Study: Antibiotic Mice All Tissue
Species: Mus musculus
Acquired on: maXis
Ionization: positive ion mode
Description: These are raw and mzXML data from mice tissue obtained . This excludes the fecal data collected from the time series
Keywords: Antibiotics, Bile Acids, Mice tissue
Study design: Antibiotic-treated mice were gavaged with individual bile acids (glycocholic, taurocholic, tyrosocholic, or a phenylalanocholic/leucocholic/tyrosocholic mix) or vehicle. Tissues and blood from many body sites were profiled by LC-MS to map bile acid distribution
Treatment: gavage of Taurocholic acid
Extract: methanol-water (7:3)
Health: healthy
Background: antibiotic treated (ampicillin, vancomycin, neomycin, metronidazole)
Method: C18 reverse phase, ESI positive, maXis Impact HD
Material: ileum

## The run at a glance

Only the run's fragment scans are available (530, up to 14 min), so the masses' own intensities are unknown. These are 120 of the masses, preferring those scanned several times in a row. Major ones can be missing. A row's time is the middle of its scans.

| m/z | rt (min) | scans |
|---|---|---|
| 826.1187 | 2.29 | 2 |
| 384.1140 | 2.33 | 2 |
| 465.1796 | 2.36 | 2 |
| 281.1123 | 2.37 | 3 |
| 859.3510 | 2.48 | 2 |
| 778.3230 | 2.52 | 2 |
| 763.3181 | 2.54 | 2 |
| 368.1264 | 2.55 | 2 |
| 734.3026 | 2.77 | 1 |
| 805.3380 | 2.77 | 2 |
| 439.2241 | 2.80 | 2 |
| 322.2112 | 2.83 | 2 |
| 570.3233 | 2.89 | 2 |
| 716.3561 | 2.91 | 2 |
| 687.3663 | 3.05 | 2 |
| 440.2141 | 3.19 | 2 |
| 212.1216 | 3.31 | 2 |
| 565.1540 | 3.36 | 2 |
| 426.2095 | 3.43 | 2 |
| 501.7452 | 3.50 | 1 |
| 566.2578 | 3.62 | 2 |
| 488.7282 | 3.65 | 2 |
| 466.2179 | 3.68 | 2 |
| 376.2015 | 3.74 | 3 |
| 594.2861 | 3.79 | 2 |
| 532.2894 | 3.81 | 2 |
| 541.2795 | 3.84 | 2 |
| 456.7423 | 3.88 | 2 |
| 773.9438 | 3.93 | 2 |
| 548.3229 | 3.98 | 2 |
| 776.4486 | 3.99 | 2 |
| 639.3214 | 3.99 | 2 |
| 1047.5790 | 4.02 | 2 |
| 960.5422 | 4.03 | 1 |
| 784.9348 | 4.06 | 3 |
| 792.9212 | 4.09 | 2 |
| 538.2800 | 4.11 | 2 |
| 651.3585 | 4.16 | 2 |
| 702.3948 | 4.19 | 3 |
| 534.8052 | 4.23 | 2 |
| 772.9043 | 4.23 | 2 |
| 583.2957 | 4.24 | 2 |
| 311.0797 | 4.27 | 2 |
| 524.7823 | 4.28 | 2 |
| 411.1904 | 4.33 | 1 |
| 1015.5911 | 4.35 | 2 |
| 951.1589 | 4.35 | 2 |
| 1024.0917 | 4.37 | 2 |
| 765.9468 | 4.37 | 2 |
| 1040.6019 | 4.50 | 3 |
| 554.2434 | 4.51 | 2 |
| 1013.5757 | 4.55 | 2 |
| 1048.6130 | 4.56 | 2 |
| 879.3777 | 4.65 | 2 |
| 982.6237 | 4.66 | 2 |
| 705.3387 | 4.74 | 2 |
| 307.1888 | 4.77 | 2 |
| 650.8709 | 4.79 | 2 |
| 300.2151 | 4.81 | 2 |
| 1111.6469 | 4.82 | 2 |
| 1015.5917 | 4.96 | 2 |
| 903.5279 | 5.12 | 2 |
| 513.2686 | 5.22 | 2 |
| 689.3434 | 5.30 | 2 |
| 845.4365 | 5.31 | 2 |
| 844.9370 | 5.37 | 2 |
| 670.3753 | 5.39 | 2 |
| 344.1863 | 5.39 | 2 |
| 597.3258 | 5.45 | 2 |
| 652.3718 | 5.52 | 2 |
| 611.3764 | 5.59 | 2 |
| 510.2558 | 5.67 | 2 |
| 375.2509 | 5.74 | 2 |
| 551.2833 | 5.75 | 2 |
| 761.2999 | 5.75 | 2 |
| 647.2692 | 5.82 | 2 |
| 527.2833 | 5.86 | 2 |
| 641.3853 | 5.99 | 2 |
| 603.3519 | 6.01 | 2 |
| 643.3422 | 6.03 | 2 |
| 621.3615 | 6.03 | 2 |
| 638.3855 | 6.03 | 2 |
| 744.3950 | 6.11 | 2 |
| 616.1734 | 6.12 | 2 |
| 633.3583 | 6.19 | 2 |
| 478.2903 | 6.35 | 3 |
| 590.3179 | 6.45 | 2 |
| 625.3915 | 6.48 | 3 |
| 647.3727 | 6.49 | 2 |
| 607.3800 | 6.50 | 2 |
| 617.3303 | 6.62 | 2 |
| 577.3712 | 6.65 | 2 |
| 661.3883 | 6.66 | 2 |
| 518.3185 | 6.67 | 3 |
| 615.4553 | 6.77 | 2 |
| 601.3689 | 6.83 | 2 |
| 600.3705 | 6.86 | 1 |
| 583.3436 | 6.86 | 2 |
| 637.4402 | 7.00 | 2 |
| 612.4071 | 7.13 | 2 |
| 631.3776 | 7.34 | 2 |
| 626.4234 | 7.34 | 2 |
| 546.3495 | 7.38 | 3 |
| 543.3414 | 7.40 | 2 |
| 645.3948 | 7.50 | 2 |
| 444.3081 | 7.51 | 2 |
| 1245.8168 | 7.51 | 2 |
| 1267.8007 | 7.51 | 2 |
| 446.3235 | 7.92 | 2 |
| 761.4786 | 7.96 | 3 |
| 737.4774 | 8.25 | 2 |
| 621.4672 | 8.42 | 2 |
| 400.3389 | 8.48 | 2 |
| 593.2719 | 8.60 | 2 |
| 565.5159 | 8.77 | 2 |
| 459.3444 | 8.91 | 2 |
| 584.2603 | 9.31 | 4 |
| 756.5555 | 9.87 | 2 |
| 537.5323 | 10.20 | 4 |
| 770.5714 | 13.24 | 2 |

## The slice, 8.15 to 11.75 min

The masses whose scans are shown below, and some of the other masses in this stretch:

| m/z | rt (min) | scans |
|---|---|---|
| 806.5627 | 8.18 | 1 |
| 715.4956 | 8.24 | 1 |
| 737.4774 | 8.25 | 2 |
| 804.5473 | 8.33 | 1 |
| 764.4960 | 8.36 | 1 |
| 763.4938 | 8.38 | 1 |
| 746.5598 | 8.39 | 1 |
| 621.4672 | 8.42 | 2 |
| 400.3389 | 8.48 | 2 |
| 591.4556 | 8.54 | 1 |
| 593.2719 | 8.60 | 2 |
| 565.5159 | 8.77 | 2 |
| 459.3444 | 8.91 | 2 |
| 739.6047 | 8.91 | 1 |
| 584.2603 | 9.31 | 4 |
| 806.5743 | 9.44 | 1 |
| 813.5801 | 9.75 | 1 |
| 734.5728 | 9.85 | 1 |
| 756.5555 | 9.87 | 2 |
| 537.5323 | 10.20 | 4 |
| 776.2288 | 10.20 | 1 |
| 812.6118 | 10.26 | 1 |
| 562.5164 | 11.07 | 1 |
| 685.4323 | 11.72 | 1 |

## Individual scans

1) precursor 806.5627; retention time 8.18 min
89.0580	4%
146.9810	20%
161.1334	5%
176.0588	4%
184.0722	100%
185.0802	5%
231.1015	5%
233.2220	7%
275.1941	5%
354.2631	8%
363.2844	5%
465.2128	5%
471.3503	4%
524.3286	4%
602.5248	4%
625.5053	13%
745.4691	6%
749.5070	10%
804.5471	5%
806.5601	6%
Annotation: Ion C46H81NO8P+, likely [M+H]+ of C46H80NO8P; structure open. Likely class: Glycerophospholipids.
Peaks: 806.5601 C46H81NO8P+ precursor | 749.5070 C43H74O8P+ (C3H7N lost) | 354.2631 C20H36NO4+ | 231.1015 C14H15O3+ | 185.0802 C9H13O4+ | 184.0722 C5H15NO4P+ | 161.1334 C12H17+

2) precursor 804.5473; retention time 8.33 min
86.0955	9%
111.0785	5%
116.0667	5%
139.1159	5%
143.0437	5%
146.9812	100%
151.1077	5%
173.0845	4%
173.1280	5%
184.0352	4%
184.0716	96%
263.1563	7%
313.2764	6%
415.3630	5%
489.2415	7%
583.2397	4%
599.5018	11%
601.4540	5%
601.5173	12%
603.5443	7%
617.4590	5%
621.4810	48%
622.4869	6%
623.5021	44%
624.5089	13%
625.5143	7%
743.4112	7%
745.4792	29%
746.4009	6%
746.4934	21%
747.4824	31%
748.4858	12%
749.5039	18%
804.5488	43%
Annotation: Ion formula probably C46H79NO8P+. Likely class: Glycerophospholipids.
Peaks: 804.5488 C46H79NO8P+ precursor | 747.4824 C42H70NO8P+• | 745.4792 C43H70O8P+ (C3H9N lost) | 601.5173 C39H69O4+ | 599.5018 C39H67O4+ | 489.2415 C27H38O6P+ | 86.0955 C5H12N+

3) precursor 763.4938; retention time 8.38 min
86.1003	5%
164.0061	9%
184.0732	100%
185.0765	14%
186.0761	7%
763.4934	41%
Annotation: Ion formula probably C40H73N2NaO8P+. Another ion of the same compound would help confirm this.

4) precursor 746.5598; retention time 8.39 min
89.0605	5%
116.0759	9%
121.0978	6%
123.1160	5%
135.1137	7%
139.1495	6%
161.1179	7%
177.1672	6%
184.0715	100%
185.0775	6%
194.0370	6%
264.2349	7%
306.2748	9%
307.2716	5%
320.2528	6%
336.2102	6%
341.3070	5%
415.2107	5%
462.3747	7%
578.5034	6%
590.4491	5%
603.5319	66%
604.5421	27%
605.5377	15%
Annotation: Fragments with one fitting formula: 161.1179 C8H17O3+, 89.0605 C4H9O2+.

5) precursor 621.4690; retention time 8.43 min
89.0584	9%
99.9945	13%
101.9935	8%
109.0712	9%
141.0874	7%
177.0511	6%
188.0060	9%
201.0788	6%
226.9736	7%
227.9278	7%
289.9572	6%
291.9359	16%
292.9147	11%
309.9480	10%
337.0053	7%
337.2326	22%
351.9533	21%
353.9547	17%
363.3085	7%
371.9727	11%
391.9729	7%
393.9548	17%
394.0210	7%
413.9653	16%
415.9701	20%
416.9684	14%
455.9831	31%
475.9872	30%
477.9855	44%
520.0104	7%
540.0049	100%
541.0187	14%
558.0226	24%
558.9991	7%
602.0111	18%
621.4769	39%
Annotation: Ion formula probably C35H66NaO7+. Another ion of the same compound would help confirm this. Much of the strong signal is not assigned to this ion.

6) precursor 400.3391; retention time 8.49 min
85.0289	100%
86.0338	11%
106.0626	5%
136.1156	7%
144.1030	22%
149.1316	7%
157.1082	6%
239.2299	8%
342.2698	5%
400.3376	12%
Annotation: Ion formula C23H46NO4+; adduct and structure open. A better scan would help confirm this.
Peaks: 400.3376 C23H46NO4+ precursor | 149.1316 C11H17+ | 85.0289 C4H5O2+

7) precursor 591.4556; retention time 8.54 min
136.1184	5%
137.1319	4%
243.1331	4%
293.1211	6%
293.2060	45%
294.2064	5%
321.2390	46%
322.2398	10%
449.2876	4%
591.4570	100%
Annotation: Formula candidates: C31H63N2O8+ 0.20. Fragments with one fitting formula: 137.1319 C10H17+.

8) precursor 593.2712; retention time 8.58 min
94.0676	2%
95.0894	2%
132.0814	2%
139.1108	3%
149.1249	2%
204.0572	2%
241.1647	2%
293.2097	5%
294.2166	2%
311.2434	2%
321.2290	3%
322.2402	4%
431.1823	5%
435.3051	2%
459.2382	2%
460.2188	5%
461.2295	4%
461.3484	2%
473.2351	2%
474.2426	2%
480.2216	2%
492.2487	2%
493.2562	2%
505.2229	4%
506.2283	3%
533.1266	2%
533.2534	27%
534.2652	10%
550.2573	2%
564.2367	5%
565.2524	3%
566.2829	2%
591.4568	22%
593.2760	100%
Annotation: Losses from the precursor: C2H4O2 to 533.2534, C5H8O4 to 461.2295. Fragments with one fitting formula: 132.0814 C9H10N+.

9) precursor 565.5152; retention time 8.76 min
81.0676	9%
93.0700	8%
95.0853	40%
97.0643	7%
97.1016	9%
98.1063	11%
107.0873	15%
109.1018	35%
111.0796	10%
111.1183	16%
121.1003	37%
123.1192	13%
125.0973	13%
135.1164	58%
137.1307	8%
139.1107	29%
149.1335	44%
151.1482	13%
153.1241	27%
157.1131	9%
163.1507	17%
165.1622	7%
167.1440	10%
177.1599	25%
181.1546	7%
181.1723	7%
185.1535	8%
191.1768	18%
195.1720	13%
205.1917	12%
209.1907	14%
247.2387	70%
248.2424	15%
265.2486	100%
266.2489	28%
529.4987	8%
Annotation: Ion formula C36H69O4+; adduct and structure open. A better scan would help confirm this. Much of the strong signal is not assigned to this ion.

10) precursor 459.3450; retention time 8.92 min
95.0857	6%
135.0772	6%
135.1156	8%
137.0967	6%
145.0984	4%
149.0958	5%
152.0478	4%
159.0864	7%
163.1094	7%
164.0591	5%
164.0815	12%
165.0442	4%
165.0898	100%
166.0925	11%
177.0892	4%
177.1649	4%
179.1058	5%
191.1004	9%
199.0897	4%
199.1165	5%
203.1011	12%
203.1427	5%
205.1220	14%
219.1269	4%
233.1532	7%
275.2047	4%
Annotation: Ion formula probably C29H47O4+. Likely class: Prenol lipids.
Peaks: 233.1532 C15H21O2+ | 205.1220 C13H17O2+ | 203.1427 C14H19O+ | 179.1058 C11H15O2+ | 165.0898 C10H13O2+ | 149.0958 C10H13O+ | 137.0967 C9H13O+ | 135.1156 C10H15+ | 95.0857 C7H11+

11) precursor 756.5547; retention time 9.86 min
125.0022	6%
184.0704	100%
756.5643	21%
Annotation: Ion formula C42H79NO8P+; adduct and structure open. A better scan would help confirm this.

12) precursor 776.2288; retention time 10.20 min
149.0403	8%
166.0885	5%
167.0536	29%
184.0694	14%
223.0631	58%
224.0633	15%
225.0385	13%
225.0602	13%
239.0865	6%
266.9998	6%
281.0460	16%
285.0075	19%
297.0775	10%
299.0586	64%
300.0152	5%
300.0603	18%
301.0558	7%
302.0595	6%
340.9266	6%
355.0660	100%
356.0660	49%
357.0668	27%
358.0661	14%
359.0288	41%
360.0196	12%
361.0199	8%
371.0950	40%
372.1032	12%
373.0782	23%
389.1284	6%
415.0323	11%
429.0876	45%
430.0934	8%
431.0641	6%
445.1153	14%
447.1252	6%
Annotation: Reads as siloxane background ion.

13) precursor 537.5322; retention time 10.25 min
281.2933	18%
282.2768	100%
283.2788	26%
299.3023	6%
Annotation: Ion C34H69N2O2+, likely [M+H]+ of C34H68N2O2; structure open. A better scan would help confirm this.
Peaks: 282.2768 C18H36NO+ | 281.2933 C18H37N2+
Structure candidates for C34H68N2O2 [M+H]+, most likely first: N-[2-(hexadecanoylamino)ethyl]hexadecanamide, CCCCCCCCCCCCCCCC(=O)NCCNC(=O)CCCCCCCCCCCCCCC (0.45) | none of these (0.55)

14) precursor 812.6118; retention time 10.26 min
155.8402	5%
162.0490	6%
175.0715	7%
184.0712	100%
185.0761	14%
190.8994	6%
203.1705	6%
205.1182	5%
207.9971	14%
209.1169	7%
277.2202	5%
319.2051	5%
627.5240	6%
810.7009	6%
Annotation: [M+H]+ of PC 38:3, C46H86NO8P (rule-based lipid annotation).
Peaks: 209.1169 C12H17O3+

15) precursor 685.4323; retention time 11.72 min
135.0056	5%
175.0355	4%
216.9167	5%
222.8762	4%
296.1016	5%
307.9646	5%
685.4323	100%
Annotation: Ion formula probably C42H63NaO4P+. Another ion of the same compound would help confirm this.

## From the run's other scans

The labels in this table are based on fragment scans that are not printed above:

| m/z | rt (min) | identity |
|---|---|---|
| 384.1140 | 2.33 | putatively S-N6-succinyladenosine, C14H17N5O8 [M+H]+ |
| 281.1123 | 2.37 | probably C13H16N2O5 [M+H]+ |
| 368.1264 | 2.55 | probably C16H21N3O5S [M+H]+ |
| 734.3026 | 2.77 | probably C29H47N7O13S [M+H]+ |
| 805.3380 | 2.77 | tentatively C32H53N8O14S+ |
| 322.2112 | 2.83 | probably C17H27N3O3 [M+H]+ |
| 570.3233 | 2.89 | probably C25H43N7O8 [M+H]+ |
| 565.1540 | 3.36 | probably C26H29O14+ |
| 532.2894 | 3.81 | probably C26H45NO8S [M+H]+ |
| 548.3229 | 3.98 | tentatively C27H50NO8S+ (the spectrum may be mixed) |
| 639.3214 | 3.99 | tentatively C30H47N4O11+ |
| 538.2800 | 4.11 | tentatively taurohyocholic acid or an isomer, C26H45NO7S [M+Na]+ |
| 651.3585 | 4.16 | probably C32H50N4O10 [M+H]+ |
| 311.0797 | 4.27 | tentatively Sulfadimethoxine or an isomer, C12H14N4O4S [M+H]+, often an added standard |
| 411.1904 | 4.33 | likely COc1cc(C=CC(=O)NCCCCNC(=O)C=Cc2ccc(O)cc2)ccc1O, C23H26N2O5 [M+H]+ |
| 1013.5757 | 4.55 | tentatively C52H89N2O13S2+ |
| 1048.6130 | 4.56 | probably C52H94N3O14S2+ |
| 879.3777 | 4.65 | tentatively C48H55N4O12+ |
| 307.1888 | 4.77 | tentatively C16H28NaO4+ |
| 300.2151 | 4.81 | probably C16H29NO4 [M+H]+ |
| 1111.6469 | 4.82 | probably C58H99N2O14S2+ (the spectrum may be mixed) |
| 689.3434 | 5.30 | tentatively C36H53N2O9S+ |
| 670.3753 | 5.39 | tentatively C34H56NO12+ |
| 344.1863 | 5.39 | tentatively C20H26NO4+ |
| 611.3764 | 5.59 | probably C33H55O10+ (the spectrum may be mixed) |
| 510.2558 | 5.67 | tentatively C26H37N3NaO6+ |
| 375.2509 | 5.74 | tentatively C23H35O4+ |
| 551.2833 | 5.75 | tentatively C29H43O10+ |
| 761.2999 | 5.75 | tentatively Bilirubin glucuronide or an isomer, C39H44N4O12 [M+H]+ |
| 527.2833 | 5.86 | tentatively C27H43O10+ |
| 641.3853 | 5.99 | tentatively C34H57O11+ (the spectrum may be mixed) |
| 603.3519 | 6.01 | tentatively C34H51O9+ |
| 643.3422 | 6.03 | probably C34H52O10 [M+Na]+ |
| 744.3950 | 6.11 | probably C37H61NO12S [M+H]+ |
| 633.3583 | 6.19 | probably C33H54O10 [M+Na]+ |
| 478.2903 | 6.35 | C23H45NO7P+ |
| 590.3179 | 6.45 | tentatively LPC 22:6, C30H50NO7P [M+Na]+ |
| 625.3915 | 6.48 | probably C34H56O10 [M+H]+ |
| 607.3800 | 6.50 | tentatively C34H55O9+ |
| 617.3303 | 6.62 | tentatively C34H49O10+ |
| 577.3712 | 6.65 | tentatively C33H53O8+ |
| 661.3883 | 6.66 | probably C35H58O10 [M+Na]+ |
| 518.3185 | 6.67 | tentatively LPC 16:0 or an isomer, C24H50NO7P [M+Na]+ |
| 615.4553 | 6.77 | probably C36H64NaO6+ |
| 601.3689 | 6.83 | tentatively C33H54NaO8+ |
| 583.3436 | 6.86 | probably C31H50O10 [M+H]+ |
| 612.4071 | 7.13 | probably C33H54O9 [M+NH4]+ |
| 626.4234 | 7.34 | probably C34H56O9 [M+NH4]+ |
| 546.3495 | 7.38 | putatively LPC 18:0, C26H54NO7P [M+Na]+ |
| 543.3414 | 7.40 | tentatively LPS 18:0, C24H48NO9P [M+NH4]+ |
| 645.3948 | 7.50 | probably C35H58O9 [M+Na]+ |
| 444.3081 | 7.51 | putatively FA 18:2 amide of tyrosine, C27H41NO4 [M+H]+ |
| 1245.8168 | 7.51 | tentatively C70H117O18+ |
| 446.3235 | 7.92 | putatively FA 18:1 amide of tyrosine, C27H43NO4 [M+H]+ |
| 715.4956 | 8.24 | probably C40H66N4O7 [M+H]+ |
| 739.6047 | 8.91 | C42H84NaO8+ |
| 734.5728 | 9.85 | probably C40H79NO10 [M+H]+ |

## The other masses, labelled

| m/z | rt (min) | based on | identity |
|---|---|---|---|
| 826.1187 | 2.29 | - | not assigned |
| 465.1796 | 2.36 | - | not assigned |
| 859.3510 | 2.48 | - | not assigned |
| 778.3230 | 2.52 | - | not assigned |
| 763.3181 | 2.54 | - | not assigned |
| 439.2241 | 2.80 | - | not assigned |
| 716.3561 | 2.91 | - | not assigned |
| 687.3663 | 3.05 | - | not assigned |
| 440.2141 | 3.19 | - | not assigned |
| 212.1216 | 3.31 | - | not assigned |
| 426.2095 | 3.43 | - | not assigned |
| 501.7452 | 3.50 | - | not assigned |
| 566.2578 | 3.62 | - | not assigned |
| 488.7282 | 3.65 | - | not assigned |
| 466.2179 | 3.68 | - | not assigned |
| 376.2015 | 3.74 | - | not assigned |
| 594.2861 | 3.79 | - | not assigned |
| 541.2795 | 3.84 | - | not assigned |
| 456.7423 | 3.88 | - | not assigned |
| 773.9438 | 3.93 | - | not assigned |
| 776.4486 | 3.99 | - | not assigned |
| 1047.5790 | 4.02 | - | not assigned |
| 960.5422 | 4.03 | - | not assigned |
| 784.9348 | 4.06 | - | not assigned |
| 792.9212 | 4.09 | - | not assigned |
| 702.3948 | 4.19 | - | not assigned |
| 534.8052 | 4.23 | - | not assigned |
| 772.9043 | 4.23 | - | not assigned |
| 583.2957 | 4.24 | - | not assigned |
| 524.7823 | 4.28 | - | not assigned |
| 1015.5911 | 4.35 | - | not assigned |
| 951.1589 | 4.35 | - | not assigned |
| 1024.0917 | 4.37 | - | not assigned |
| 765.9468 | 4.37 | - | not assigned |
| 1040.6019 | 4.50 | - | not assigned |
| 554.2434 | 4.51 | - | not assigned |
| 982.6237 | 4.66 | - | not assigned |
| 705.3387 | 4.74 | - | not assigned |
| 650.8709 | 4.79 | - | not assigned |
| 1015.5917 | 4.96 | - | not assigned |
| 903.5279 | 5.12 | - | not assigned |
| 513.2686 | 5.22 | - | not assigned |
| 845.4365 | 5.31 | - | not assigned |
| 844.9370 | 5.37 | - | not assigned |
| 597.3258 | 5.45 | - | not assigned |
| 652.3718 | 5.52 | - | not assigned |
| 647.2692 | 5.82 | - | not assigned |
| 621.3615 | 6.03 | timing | probably [M+H]+ of the molecule that gives 643.3422 (C34H52O10) |
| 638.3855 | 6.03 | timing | probably [M+NH4]+ of the molecule that gives 643.3422 (C34H52O10) |
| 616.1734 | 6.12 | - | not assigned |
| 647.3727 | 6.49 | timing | probably [M+Na]+ of the molecule that gives 625.3915 (C34H56O10) |
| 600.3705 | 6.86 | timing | probably [M+NH4]+ of the molecule that gives 583.3436 (C31H50O10) |
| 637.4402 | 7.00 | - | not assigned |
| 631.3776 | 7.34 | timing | probably [M+Na]+ of the molecule that gives 626.4234 (C34H56O9) |
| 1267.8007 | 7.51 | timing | probably [2M+Na]+ of the molecule that gives 645.3948 (C35H58O9) |
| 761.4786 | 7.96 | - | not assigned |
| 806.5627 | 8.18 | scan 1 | probably C46H80NO8P [M+H]+ |
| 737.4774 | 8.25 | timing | probably [M+Na]+ of the molecule that gives 715.4956 (C40H66N4O7) |
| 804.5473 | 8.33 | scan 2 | tentatively C46H79NO8P+ |
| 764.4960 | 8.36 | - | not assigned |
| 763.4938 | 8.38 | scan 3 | tentatively C40H73N2NaO8P+ |
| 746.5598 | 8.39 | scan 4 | not assigned |
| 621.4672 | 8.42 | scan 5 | tentatively C35H66NaO7+ (the spectrum may be mixed) |
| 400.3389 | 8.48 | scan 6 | probably C23H46NO4+ |
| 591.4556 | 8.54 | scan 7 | not assigned |
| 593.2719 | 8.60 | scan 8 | not assigned |
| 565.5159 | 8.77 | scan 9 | probably C36H69O4+ (the spectrum may be mixed) |
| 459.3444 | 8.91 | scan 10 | tentatively C29H47O4+ |
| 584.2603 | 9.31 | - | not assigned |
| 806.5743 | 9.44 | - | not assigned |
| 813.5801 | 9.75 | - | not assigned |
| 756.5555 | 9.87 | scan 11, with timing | probably C42H79NO8P+, though it may just be [M+Na]+ of the molecule that gives 734.5728 (C40H79NO10) |
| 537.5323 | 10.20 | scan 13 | probably C34H68N2O2 [M+H]+ |
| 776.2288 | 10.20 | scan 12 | probably a siloxane background ion |
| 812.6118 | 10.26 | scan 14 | PC 38:3, C46H86NO8P [M+H]+ |
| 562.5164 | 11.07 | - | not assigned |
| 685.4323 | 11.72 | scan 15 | tentatively C42H63NaO4P+ |
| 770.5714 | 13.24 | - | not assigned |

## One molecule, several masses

- At 6.03 min, 3 masses probably come from one molecule, C34H52O10: 643.3422 [M+Na]+, 621.3615 [M+H]+ and 638.3855 [M+NH4]+.
- At 6.48 min, 2 masses probably come from one molecule, C34H56O10: 625.3915 [M+H]+ and 647.3727 [M+Na]+.
- At 6.86 min, 2 masses probably come from one molecule, C31H50O10: 583.3436 [M+H]+ and 600.3705 [M+NH4]+.
- At 7.34 min, 2 masses probably come from one molecule, C34H56O9: 626.4234 [M+NH4]+ and 631.3776 [M+Na]+.
- At 7.50 min, 2 masses probably come from one molecule, C35H58O9: 645.3948 [M+Na]+ and 1267.8007 [2M+Na]+.
- At 8.24 min, 2 masses probably come from one molecule, C40H66N4O7: 715.4956 [M+H]+ and 737.4774 [M+Na]+.